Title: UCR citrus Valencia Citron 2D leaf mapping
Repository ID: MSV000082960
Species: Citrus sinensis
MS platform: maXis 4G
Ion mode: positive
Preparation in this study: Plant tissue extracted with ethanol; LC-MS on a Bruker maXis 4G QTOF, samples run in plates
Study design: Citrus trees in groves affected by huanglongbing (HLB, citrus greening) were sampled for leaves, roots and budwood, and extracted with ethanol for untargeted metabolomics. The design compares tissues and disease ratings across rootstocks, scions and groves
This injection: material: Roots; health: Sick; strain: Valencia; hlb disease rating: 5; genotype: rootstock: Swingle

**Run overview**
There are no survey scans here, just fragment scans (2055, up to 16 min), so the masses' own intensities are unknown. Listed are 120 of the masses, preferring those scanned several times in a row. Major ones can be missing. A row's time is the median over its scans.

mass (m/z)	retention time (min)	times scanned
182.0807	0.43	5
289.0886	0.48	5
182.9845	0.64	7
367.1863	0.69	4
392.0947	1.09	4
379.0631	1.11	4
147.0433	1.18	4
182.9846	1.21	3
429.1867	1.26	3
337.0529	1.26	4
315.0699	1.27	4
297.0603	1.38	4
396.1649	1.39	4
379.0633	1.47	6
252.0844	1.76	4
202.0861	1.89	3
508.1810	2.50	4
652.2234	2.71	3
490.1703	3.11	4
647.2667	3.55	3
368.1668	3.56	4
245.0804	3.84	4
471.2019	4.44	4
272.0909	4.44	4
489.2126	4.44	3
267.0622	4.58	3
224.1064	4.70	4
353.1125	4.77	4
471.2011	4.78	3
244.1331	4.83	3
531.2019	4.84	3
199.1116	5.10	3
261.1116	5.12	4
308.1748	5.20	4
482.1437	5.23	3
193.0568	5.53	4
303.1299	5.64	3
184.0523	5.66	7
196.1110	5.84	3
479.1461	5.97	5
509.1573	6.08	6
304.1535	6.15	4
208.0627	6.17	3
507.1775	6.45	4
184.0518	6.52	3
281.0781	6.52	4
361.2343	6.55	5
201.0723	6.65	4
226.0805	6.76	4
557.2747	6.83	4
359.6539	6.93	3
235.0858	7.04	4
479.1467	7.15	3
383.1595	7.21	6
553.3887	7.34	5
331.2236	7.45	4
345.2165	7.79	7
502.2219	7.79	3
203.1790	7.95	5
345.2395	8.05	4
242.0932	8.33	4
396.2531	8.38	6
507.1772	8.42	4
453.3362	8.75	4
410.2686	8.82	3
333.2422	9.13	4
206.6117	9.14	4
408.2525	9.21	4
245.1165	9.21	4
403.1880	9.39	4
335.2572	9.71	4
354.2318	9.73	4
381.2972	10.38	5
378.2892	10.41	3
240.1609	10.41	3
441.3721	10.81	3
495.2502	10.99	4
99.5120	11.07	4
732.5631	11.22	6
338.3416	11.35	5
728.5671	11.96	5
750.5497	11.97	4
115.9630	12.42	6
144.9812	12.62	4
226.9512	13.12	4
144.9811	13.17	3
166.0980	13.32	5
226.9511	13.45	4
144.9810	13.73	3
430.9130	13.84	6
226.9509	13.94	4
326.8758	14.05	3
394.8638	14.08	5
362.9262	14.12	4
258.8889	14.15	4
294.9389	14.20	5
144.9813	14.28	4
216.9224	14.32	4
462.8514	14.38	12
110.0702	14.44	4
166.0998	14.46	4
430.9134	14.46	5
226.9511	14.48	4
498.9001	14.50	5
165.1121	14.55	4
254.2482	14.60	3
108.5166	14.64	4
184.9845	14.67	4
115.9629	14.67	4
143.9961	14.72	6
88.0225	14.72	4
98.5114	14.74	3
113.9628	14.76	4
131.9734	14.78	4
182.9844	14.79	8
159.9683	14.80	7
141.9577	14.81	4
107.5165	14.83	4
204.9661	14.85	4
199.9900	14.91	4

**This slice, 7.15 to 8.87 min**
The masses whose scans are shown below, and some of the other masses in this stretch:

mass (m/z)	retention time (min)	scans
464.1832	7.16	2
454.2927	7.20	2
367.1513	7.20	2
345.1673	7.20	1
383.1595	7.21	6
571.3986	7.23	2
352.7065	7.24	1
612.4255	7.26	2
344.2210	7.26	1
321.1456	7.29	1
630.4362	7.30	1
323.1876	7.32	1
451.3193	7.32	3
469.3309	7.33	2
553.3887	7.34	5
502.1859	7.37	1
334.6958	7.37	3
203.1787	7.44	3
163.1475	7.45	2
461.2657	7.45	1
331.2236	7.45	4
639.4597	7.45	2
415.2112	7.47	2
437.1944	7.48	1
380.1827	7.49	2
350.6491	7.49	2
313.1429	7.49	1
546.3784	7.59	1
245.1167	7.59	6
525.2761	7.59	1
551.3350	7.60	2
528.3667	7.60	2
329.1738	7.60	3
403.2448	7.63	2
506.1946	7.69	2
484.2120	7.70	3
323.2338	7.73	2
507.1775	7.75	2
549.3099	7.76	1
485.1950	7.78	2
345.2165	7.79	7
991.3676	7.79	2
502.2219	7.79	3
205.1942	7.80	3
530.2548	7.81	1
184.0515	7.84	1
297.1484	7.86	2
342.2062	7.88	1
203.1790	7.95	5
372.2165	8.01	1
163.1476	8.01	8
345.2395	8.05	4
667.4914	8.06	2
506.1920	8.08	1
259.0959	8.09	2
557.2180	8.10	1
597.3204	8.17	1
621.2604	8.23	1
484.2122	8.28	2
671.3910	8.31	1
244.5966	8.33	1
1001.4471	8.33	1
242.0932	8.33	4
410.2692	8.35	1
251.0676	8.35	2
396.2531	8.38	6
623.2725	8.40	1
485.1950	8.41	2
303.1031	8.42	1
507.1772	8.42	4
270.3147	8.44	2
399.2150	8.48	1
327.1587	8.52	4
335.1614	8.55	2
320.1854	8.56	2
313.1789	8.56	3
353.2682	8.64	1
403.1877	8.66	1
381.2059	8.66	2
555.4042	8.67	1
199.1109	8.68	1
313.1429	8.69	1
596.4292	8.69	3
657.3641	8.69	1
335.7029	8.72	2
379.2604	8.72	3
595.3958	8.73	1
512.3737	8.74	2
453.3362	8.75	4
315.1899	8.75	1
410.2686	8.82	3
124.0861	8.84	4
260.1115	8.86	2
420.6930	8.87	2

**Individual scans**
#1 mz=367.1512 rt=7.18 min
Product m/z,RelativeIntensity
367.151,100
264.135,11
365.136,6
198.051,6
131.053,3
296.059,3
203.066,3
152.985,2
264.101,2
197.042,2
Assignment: Tentative composition C20H24NaO5+.

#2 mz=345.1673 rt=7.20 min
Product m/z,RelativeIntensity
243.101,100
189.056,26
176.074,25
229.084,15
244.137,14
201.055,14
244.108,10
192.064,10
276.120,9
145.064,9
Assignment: Ion C20H25O5+, likely [M+H]+ of C20H24O5; structure open. This scan alone may not settle the call.
Peak formulas, by exact mass:
243.101: C15H15O3+ loss of C5H10O2
229.084: C14H13O3+ loss of C6H12O2
201.055: C12H9O3+ loss of C8H16O2
189.056: C11H9O3+ loss of C9H16O2
145.064: C10H9O+
Structure candidates, most likely first:
COc1ccc2ccc(=O)oc2c1CC(OC(=O)CC(C)C)C(C)(C)O as [M+H-H2O]+, p=0.07
C=C(C)C(COC(=O)CC(C)C)c1c(OC)ccc2ccc(=O)oc12 as [M+H]+, p=0.06
COc1ccc2ccc(=O)oc2c1CC=C(C)COC(=O)CC(C)C as [M+H]+, p=0.03
something else, p=0.84

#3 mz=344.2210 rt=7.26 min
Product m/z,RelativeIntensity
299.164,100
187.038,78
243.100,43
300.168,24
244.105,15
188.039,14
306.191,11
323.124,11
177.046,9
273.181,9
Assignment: Tentative composition C21H30NO3+. This scan alone may not settle the call.
Peak formulas, by exact mass:
299.164: C19H23O3+ loss of C2H7N
243.100: C15H15O3+ loss of C6H15N
187.038: C11H7O3+ loss of C10H23N

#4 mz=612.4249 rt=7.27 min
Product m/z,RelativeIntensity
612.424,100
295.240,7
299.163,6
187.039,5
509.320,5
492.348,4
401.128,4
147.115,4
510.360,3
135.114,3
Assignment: Tentative composition C37H58NO6+.
Peak formulas, by exact mass:
612.424: precursor
510.360: C32H48NO4+ loss of C5H10O2
492.348: C32H46NO3+ loss of C5H12O3
299.163: C19H23O3+
295.240: C22H31+
187.039: C11H7O3+

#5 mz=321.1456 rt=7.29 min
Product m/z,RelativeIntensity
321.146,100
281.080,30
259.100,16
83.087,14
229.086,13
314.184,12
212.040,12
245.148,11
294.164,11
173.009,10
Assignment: Tentative composition C19H22NaO3+. This ion alone may not settle the call. Much of the strong signal is not assigned to this ion.

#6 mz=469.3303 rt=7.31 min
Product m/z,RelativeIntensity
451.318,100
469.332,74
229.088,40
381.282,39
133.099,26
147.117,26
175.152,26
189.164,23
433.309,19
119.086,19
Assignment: The ion is C30H45O4+.
Peak formulas, by exact mass:
469.332: precursor
451.318: C30H43O3+ loss of H2O
433.309: C30H41O2+ loss of 2 H2O
381.282: C26H37O2+ loss of C4H8O2
189.164: C14H21+
147.117: C11H15+
119.086: C9H11+

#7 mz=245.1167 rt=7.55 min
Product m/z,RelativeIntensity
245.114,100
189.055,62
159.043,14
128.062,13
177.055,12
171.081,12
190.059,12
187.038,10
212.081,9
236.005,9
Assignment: The ion is C15H17O3+. Likely class: Coumarins and derivatives.
Peak formulas, by exact mass:
245.114: precursor
189.055: C11H9O3+ loss of C4H8
187.038: C11H7O3+ loss of C4H10
177.055: C10H9O3+ loss of C5H8
171.081: C12H11O+ loss of C3H6O2
159.043: C10H7O2+ loss of C5H10O

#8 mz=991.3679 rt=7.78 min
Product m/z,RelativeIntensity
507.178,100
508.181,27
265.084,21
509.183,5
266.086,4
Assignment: Tentative composition C60H56NaO12+. Likely class: Coumarins and derivatives.

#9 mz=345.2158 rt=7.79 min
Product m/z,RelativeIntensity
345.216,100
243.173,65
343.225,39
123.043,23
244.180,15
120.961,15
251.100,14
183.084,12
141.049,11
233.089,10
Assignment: Tentative composition C16H35NaO4P+. This scan alone may not settle the call.

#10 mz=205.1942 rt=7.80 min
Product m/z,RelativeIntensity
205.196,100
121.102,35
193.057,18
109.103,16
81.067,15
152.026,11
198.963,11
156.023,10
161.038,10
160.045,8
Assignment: The ion is C15H25+. This scan alone may not settle the call.

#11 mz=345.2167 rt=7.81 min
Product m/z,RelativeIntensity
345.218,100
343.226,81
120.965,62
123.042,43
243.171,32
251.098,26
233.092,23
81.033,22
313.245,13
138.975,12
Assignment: Tentative composition C16H35NaO4P+. This scan alone may not settle the call.

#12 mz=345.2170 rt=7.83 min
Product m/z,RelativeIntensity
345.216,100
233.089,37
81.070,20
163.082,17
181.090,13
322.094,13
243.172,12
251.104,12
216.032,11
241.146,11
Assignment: The ion is C16H35NaO4P+. This scan alone may not settle the call.

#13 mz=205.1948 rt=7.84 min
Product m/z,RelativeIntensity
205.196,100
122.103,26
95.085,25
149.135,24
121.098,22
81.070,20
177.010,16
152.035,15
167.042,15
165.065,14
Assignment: Tentative composition C15H25+. Much of the strong signal is not assigned to this ion.

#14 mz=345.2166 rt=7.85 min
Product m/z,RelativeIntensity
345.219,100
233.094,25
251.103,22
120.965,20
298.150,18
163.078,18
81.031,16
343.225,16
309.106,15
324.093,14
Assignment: Tentative composition C16H35NaO4P+. This scan alone may not settle the call. Much of the strong signal is not assigned to this ion.

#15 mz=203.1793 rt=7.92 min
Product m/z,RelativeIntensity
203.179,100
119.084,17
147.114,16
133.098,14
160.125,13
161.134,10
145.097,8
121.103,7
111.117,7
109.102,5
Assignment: The ion is C15H23+.

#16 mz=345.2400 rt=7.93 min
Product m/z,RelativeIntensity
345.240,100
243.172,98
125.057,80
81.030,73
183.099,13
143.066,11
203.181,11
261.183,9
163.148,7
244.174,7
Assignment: Ion C20H34NaO3+, likely [M+Na]+ of C20H34O3; structure open.
Peak formulas, by exact mass:
345.240: precursor
203.181: C15H23+ loss of C5H11NaO3
183.099: C8H16NaO3+ loss of C12H18
163.148: C12H19+ loss of C8H15NaO3
125.057: C5H10NaO2+
81.030: C3H6NaO+
Structure candidates for C20H34O3 [M+Na]+, most likely first:
CC(C)CC(=O)OC1CC2(C)OC(C)(C)C1CC1C(C)CCC12, p=0.11
CC1=CCC2(C)CCC(O)(C(C)C)C2C(OC(=O)CC(C)C)C1, p=0.05
CCC(C)C(=O)OC(C)(C)C12CC3CC(C1)C(C(C)(C)O)(C3)C2, p=0.04
something else, p=0.80

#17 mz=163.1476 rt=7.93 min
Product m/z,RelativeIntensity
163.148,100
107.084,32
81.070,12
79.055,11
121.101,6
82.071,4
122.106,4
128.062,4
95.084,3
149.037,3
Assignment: Tentative composition C12H19+. This scan alone may not settle the call.
Peak formulas, by exact mass:
163.148: precursor
121.101: C9H13+ loss of C3H6
107.084: C8H11+ loss of C4H8
81.070: C6H9+ loss of C6H10
79.055: C6H7+ loss of C6H12

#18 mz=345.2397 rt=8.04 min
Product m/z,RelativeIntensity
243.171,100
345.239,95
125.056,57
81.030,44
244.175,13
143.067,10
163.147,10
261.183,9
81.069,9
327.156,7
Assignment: Ion C20H34NaO3+, likely [M+Na]+ of C20H34O3; structure open.
Peak formulas, by exact mass:
345.239: precursor
243.171: C15H24NaO+ loss of C5H10O2
143.067: C5H12NaO3+
125.056: C5H10NaO2+
81.030: C3H6NaO+
Structure candidates for C20H34O3 [M+Na]+, most likely first:
CC(C)CC(=O)OC1CC2(C)OC(C)(C)C1CC1C(C)CCC12, p=0.11
CC1=CCC2(C)CCC(O)(C(C)C)C2C(OC(=O)CC(C)C)C1, p=0.05
CCC(C)C(=O)OC(C)(C)C12CC3CC(C1)C(C(C)(C)O)(C3)C2, p=0.04
something else, p=0.80

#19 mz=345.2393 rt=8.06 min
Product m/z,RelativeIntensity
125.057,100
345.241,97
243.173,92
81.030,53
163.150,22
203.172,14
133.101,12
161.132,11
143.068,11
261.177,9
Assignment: Ion C20H34NaO3+, likely [M+Na]+ of C20H34O3; structure open.
Peak formulas, by exact mass:
345.241: precursor
161.132: C12H17+ loss of C8H17NaO3
143.068: C5H12NaO3+
133.101: C10H13+
125.057: C5H10NaO2+
81.030: C3H6NaO+
Structure candidates for C20H34O3 [M+Na]+, most likely first:
CC(C)CC(=O)OC1CC2(C)OC(C)(C)C1CC1C(C)CCC12, p=0.11
CC1=CCC2(C)CCC(O)(C(C)C)C2C(OC(=O)CC(C)C)C1, p=0.05
CCC(C)C(=O)OC(C)(C)C12CC3CC(C1)C(C(C)(C)O)(C3)C2, p=0.04
something else, p=0.80

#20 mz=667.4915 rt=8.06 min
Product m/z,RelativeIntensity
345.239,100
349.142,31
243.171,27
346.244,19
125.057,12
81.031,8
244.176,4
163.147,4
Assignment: Elutes with scan 16, and together they fit one molecule, C20H34O3, as [M+Na]+ there and [2M+Na]+ here. So this ion is probably C40H68NaO6+.
Peak formulas, by exact mass:
243.171: C15H24NaO+
125.057: C5H10NaO2+
81.031: C3H6NaO+

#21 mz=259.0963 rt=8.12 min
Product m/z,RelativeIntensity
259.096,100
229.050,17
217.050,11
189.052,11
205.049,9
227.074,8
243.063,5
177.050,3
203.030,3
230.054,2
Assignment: The ion is C15H15O4+. This scan alone may not settle the call.
Peak formulas, by exact mass:
259.096: precursor
243.063: C14H11O4+ loss of CH4
229.050: C13H9O4+ loss of C2H6
217.050: C12H9O4+ loss of C3H6
205.049: C11H9O4+ loss of C4H6
Structure candidates for C15H14O4 [M+H]+, most likely first:
5-Methoxyseselin, COc1cc2c(c3oc(=O)ccc13)C=CC(C)(C)O2, p=0.09
5-hydroxy-2,2,8-trimethylpyrano[3,2-g]chromen-6-one, Cc1cc(=O)c2c(O)c3c(cc2o1)OC(C)(C)C=C3, p=0.06
Ptaeroxylin, CC1=CCc2c(cc3oc(C)cc(=O)c3c2O)OC1, p=0.04
something else, p=0.81

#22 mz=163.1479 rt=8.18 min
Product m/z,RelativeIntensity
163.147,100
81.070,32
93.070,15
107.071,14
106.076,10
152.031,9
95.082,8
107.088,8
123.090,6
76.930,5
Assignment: The ion is C12H19+.

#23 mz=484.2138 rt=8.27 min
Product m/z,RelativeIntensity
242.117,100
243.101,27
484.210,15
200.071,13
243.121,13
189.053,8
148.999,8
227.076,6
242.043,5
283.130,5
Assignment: Tentative composition C30H30NO5+. This scan alone may not settle the call.
Peak formulas, by exact mass:
484.210: precursor
283.130: C18H19O3+
243.101: C15H15O3+
242.117: C15H16NO2+
242.043: C13H8NO4+
200.071: C12H10NO2+
189.053: C11H9O3+

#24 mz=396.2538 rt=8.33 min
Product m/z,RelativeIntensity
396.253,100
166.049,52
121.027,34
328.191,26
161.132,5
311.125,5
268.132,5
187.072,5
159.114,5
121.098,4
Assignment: Ion C25H34NO3+, likely [M+H]+ of C25H33NO3; structure open. This scan alone may not settle the call.
Peak formulas, by exact mass:
396.253: precursor
328.191: C20H26NO3+ loss of C5H8
268.132: C17H18NO2+ loss of C8H16O
166.049: C8H8NO3+
161.132: C12H17+
121.027: C7H5O2+

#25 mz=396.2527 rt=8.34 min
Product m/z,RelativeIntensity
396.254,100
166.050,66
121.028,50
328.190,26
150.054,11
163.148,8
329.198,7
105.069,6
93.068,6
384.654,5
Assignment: Tentative composition C25H34NO3+.
Peak formulas, by exact mass:
396.254: precursor
328.190: C20H26NO3+ loss of C5H8
166.050: C8H8NO3+
163.148: C12H19+
150.054: C8H8NO2+
121.028: C7H5O2+
105.069: C8H9+

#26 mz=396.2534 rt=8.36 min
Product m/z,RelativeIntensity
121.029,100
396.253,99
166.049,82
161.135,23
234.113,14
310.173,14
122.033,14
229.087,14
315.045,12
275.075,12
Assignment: Tentative composition C25H34NO3+.
Peak formulas, by exact mass:
396.253: precursor
234.113: C13H16NO3+ loss of C12H18
229.087: C14H13O3+ loss of C11H21N
166.049: C8H8NO3+
121.029: C7H5O2+
Structure candidates for C25H33NO3 [M+H]+, most likely first:
N-(3-acetylphenyl)-4-decoxybenzamide, CCCCCCCCCCOc1ccc(C(=O)Nc2cccc(C(C)=O)c2)cc1, p=0.13
something else, p=0.87

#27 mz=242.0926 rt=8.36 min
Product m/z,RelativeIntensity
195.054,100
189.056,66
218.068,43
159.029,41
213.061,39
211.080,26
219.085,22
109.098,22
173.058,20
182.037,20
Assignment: No formula scored well. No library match.

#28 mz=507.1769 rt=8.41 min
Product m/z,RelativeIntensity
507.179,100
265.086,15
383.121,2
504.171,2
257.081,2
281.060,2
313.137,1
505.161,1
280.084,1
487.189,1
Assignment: Tentative composition C30H28NaO6+. This scan alone may not settle the call.
Peak formulas, by exact mass:
507.179: precursor
257.081: C15H13O4+

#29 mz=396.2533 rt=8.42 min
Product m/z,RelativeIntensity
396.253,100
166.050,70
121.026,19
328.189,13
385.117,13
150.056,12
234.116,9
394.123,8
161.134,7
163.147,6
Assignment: Ion C25H34NO3+, likely [M+H]+ of C25H33NO3; structure open. This scan alone may not settle the call.
Peak formulas, by exact mass:
396.253: precursor
328.189: C20H26NO3+ loss of C5H8
166.050: C8H8NO3+
163.147: C12H19+
161.134: C12H17+
150.056: C8H8NO2+

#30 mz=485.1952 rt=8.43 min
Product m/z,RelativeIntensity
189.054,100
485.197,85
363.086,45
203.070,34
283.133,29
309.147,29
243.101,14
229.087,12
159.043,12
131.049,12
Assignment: Ion C30H29O6+, likely [M+H]+ of C30H28O6; structure open. Likely class: Coumarins and derivatives.
Peak formulas, by exact mass:
485.197: precursor
363.086: C21H15O6+ loss of C9H14
309.147: C20H21O3+ loss of C10H8O3
283.133: C18H19O3+
243.101: C15H15O3+
229.087: C14H13O3+
203.070: C12H11O3+
189.054: C11H9O3+
159.043: C10H7O2+
131.049: C9H7O+

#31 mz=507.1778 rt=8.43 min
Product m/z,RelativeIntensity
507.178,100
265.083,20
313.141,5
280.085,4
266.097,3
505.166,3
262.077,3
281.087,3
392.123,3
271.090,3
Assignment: Elutes with scan 30, and together they fit one molecule, C30H28O6, as [M+H]+ there and [M+Na]+ here. So this ion is probably C30H28NaO6+.
Peak formulas, by exact mass:
507.178: precursor
265.083: C15H14NaO3+

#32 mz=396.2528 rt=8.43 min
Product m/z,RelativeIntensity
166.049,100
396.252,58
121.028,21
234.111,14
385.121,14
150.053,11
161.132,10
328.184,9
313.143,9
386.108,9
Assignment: Tentative composition C25H34NO3+. This scan alone may not settle the call.
Peak formulas, by exact mass:
396.252: precursor
234.111: C13H16NO3+ loss of C12H18
166.049: C8H8NO3+
161.132: C12H17+
121.028: C7H5O2+

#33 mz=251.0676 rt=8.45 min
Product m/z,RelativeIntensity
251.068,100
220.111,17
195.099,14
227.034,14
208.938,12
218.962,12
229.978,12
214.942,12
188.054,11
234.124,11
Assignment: The ion is C14H12NaO3+. This ion alone may not settle the call. Much of the strong signal is not assigned to this ion.

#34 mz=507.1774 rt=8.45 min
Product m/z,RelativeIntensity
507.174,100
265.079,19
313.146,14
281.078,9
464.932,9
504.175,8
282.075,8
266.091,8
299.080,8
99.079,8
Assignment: Comes out with scan 30, and the two masses fit one molecule, C30H28O6, as [M+H]+ there and [M+Na]+ here. The ion is then C30H28NaO6+.

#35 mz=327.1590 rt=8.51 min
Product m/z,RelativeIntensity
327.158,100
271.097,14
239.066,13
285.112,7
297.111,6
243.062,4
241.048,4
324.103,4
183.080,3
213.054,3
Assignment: Tentative composition C20H23O4+.

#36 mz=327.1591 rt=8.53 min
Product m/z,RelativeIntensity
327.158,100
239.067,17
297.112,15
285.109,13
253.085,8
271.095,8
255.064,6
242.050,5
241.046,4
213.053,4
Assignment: Ion C20H23O4+, likely [M+H]+ of C20H22O4; structure open.
Peak formulas, by exact mass:
327.158: precursor
297.112: C18H17O4+ loss of C2H6
285.109: C17H17O4+ loss of C3H6
271.095: C16H15O4+ loss of C4H8
255.064: C15H11O4+ loss of C5H12
253.085: C16H13O3+ loss of C4H10O
213.053: C13H9O3+ loss of C7H14O
Structure candidates for C20H22O4 [M+H]+, most likely first:
Dentatin, C=CC(C)(C)c1c2c(c(OC)c3ccc(=O)oc13)C=CC(C)(C)O2, p=0.31
C=CC(C)(C)c1c(OC)c2c(c3ccc(=O)oc13)OC(C)(C)C=C2, p=0.18
Pulverochromenol, CC(C)=CCc1c2c(cc3c(=O)cc(CO)oc13)C=CC(C)(C)O2, p=0.09
something else, p=0.42

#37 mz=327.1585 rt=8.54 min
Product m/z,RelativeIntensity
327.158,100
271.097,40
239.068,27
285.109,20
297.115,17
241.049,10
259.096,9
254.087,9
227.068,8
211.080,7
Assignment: The ion is C20H23O4+. This scan alone may not settle the call.

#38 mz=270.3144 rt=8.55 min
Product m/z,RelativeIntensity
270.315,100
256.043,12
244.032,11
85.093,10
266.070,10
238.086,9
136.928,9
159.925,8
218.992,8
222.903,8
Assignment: The ion is C18H40N+. This scan alone may not settle the call.

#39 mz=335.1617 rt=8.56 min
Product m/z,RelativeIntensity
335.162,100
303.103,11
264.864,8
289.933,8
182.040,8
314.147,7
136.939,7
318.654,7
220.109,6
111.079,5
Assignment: Tentative composition C20H24NaO3+. This ion alone may not settle the call.

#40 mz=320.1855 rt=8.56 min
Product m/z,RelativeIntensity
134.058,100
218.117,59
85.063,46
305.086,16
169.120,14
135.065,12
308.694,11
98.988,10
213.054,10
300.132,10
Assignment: Ion C18H26NO4+, likely [M+H]+ of C18H25NO4; structure open.
Peak formulas, by exact mass:
218.117: C13H16NO2+ loss of C5H10O2
135.065: C5H11O4+ loss of C13H15N
85.063: C5H9O+

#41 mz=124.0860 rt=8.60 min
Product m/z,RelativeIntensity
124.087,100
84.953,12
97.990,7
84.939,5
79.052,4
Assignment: Tentative composition C6H10N3+. This scan alone may not settle the call.

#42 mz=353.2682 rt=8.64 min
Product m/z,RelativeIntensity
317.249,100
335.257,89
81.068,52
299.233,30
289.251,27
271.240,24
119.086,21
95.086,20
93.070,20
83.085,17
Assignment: Ion C21H37O4+, likely [M+H]+ of C21H36O4; structure open.
Peak formulas, by exact mass:
335.257: C21H35O3+ loss of H2O
317.249: C21H33O2+ loss of 2 H2O
289.251: C20H33O+ loss of CH2O2 + H2O
271.240: C20H31+
119.086: C9H11+
95.086: C7H11+
93.070: C7H9+
83.085: C6H11+
81.068: C6H9+
Structure candidates for C21H36O4 [M+H]+, most likely first:
4-methyl-5-oxo-2-pentadecyl-2H-furan-3-carboxylic acid, CCCCCCCCCCCCCCCC1OC(=O)C(C)=C1C(=O)O, p=0.20
2-(hexadec-7-enyl)-3-itaconic acid, C=C(C(=O)O)C(CCCCCCC=CCCCCCCCC)C(=O)O, p=0.04
CCCCCC(C)(O)C=CC1CCC(=O)C1CCCCCCC(=O)O, p=0.03
something else, p=0.73

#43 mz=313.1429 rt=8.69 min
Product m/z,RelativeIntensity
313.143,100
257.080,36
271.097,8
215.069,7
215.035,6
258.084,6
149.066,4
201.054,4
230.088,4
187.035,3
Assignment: The ion is C19H21O4+. May be an in-source fragment.
Peak formulas, by exact mass:
313.143: precursor
271.097: C16H15O4+ loss of C3H6
257.080: C15H13O4+ loss of C4H8
215.069: C13H11O3+ loss of C6H10O
215.035: C12H7O4+ loss of C7H14
201.054: C12H9O3+ loss of C7H12O

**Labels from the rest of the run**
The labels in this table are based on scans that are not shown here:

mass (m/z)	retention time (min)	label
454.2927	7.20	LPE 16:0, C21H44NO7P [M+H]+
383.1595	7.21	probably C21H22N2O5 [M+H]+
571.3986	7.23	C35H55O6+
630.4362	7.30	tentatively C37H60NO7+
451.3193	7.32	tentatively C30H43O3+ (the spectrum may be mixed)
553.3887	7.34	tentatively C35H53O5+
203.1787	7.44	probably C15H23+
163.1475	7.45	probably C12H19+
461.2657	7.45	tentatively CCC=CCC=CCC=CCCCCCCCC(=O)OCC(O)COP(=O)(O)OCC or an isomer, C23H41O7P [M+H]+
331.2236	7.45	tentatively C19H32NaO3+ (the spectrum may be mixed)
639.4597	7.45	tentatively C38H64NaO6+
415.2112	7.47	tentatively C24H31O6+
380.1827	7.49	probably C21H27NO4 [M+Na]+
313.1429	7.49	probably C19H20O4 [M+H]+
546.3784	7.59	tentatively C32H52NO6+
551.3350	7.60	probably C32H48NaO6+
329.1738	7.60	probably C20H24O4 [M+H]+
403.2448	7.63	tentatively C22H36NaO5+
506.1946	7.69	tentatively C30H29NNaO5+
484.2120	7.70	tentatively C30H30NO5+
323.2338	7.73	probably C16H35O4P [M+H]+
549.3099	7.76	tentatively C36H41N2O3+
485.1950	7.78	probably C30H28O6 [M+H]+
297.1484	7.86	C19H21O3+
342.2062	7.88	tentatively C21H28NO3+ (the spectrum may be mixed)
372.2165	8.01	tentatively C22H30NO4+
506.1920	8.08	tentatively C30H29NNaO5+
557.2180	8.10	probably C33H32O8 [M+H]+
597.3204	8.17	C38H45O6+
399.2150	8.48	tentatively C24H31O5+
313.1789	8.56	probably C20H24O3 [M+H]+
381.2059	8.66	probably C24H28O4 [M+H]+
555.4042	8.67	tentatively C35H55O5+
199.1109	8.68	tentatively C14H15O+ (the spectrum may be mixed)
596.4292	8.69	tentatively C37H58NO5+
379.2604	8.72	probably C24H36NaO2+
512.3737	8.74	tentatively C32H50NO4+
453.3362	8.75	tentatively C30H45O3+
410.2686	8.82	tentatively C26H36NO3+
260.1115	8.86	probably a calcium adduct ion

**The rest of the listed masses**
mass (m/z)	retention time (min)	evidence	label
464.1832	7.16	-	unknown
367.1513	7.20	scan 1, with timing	probably [M+Na]+ of the molecule that gives 345.1673 (C20H24O5)
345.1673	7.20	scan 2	probably C20H24O5 [M+H]+
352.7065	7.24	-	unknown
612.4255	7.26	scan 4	tentatively C37H58NO6+
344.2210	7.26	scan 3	tentatively C21H30NO3+
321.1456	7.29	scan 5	tentatively C19H22NaO3+ (the spectrum may be mixed)
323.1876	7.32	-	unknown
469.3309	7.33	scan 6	C30H45O4+
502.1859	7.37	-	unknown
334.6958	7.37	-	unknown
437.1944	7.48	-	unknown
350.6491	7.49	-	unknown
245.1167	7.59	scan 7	C15H17O3+
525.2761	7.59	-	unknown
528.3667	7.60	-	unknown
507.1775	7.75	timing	probably [M+Na]+ of the molecule that gives 485.1950 (C30H28O6)
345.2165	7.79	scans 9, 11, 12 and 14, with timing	probably [M+Na]+ of the molecule that gives 323.2338 (C16H35O4P)
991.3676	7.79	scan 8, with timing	probably [2M+Na]+ of the molecule that gives 485.1950 (C30H28O6)
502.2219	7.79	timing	probably [M+NH4]+ of the molecule that gives 485.1950 (C30H28O6)
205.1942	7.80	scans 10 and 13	probably C15H25+
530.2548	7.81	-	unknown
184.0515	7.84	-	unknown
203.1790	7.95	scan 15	probably C15H23+
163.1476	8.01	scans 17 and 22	tentatively C12H19+
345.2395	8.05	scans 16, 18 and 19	probably C20H34O3 [M+Na]+
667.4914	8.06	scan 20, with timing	probably [2M+Na]+ of the molecule that gives 345.2395 (C20H34O3)
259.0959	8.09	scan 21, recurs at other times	probably C15H15O4+ (perhaps background, or a peak's tail)
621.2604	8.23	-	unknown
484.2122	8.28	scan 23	tentatively C30H30NO5+
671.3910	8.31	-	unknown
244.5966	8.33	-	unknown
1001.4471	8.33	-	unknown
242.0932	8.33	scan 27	unknown
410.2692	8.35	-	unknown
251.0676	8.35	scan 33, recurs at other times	probably C14H12NaO3+ (the spectrum may be mixed) (perhaps background, or a peak's tail)
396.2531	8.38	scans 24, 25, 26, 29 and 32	probably C25H33NO3 [M+H]+
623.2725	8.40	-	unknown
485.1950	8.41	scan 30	probably C30H28O6 [M+H]+
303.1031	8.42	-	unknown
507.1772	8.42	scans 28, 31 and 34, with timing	probably [M+Na]+ of the molecule that gives 485.1950 (C30H28O6)
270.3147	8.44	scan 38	probably C18H40N+
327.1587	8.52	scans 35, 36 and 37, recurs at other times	probably C20H22O4 [M+H]+ (perhaps background, or a peak's tail)
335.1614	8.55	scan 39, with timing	probably [M+Na]+ of the molecule that gives 313.1789 (C20H24O3)
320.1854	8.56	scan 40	probably C18H25NO4 [M+H]+
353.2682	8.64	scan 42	probably C21H36O4 [M+H]+
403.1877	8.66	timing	probably [M+Na]+ of the molecule that gives 381.2059 (C24H28O4)
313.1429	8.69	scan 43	C19H21O4+
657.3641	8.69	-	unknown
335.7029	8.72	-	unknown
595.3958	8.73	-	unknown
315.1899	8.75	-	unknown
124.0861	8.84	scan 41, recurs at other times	tentatively C6H10N3+ (perhaps background, or a peak's tail)
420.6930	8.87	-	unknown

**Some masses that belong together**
- At 7.20 min, 2 masses probably come from one molecule, C20H24O5: 345.1673 [M+H]+ and 367.1513 [M+Na]+.
- At 7.73 min, 2 masses probably come from one molecule, C16H35O4P: 323.2338 [M+H]+ and 345.2165 [M+Na]+.
- At 7.78 min, 4 masses probably come from one molecule, C30H28O6: 485.1950 [M+H]+, 507.1775 [M+Na]+, 502.2219 [M+NH4]+ and 991.3676 [2M+Na]+.
- At 8.05 min, 2 masses probably come from one molecule, C20H34O3: 345.2395 [M+Na]+ and 667.4914 [2M+Na]+.
- At 8.41 min, 2 masses probably come from one molecule, C30H28O6: 485.1950 [M+H]+ and 507.1772 [M+Na]+.
- At 8.56 min, 2 masses probably come from one molecule, C20H24O3: 313.1789 [M+H]+ and 335.1614 [M+Na]+.
- At 8.66 min, 2 masses probably come from one molecule, C24H28O4: 381.2059 [M+H]+ and 403.1877 [M+Na]+.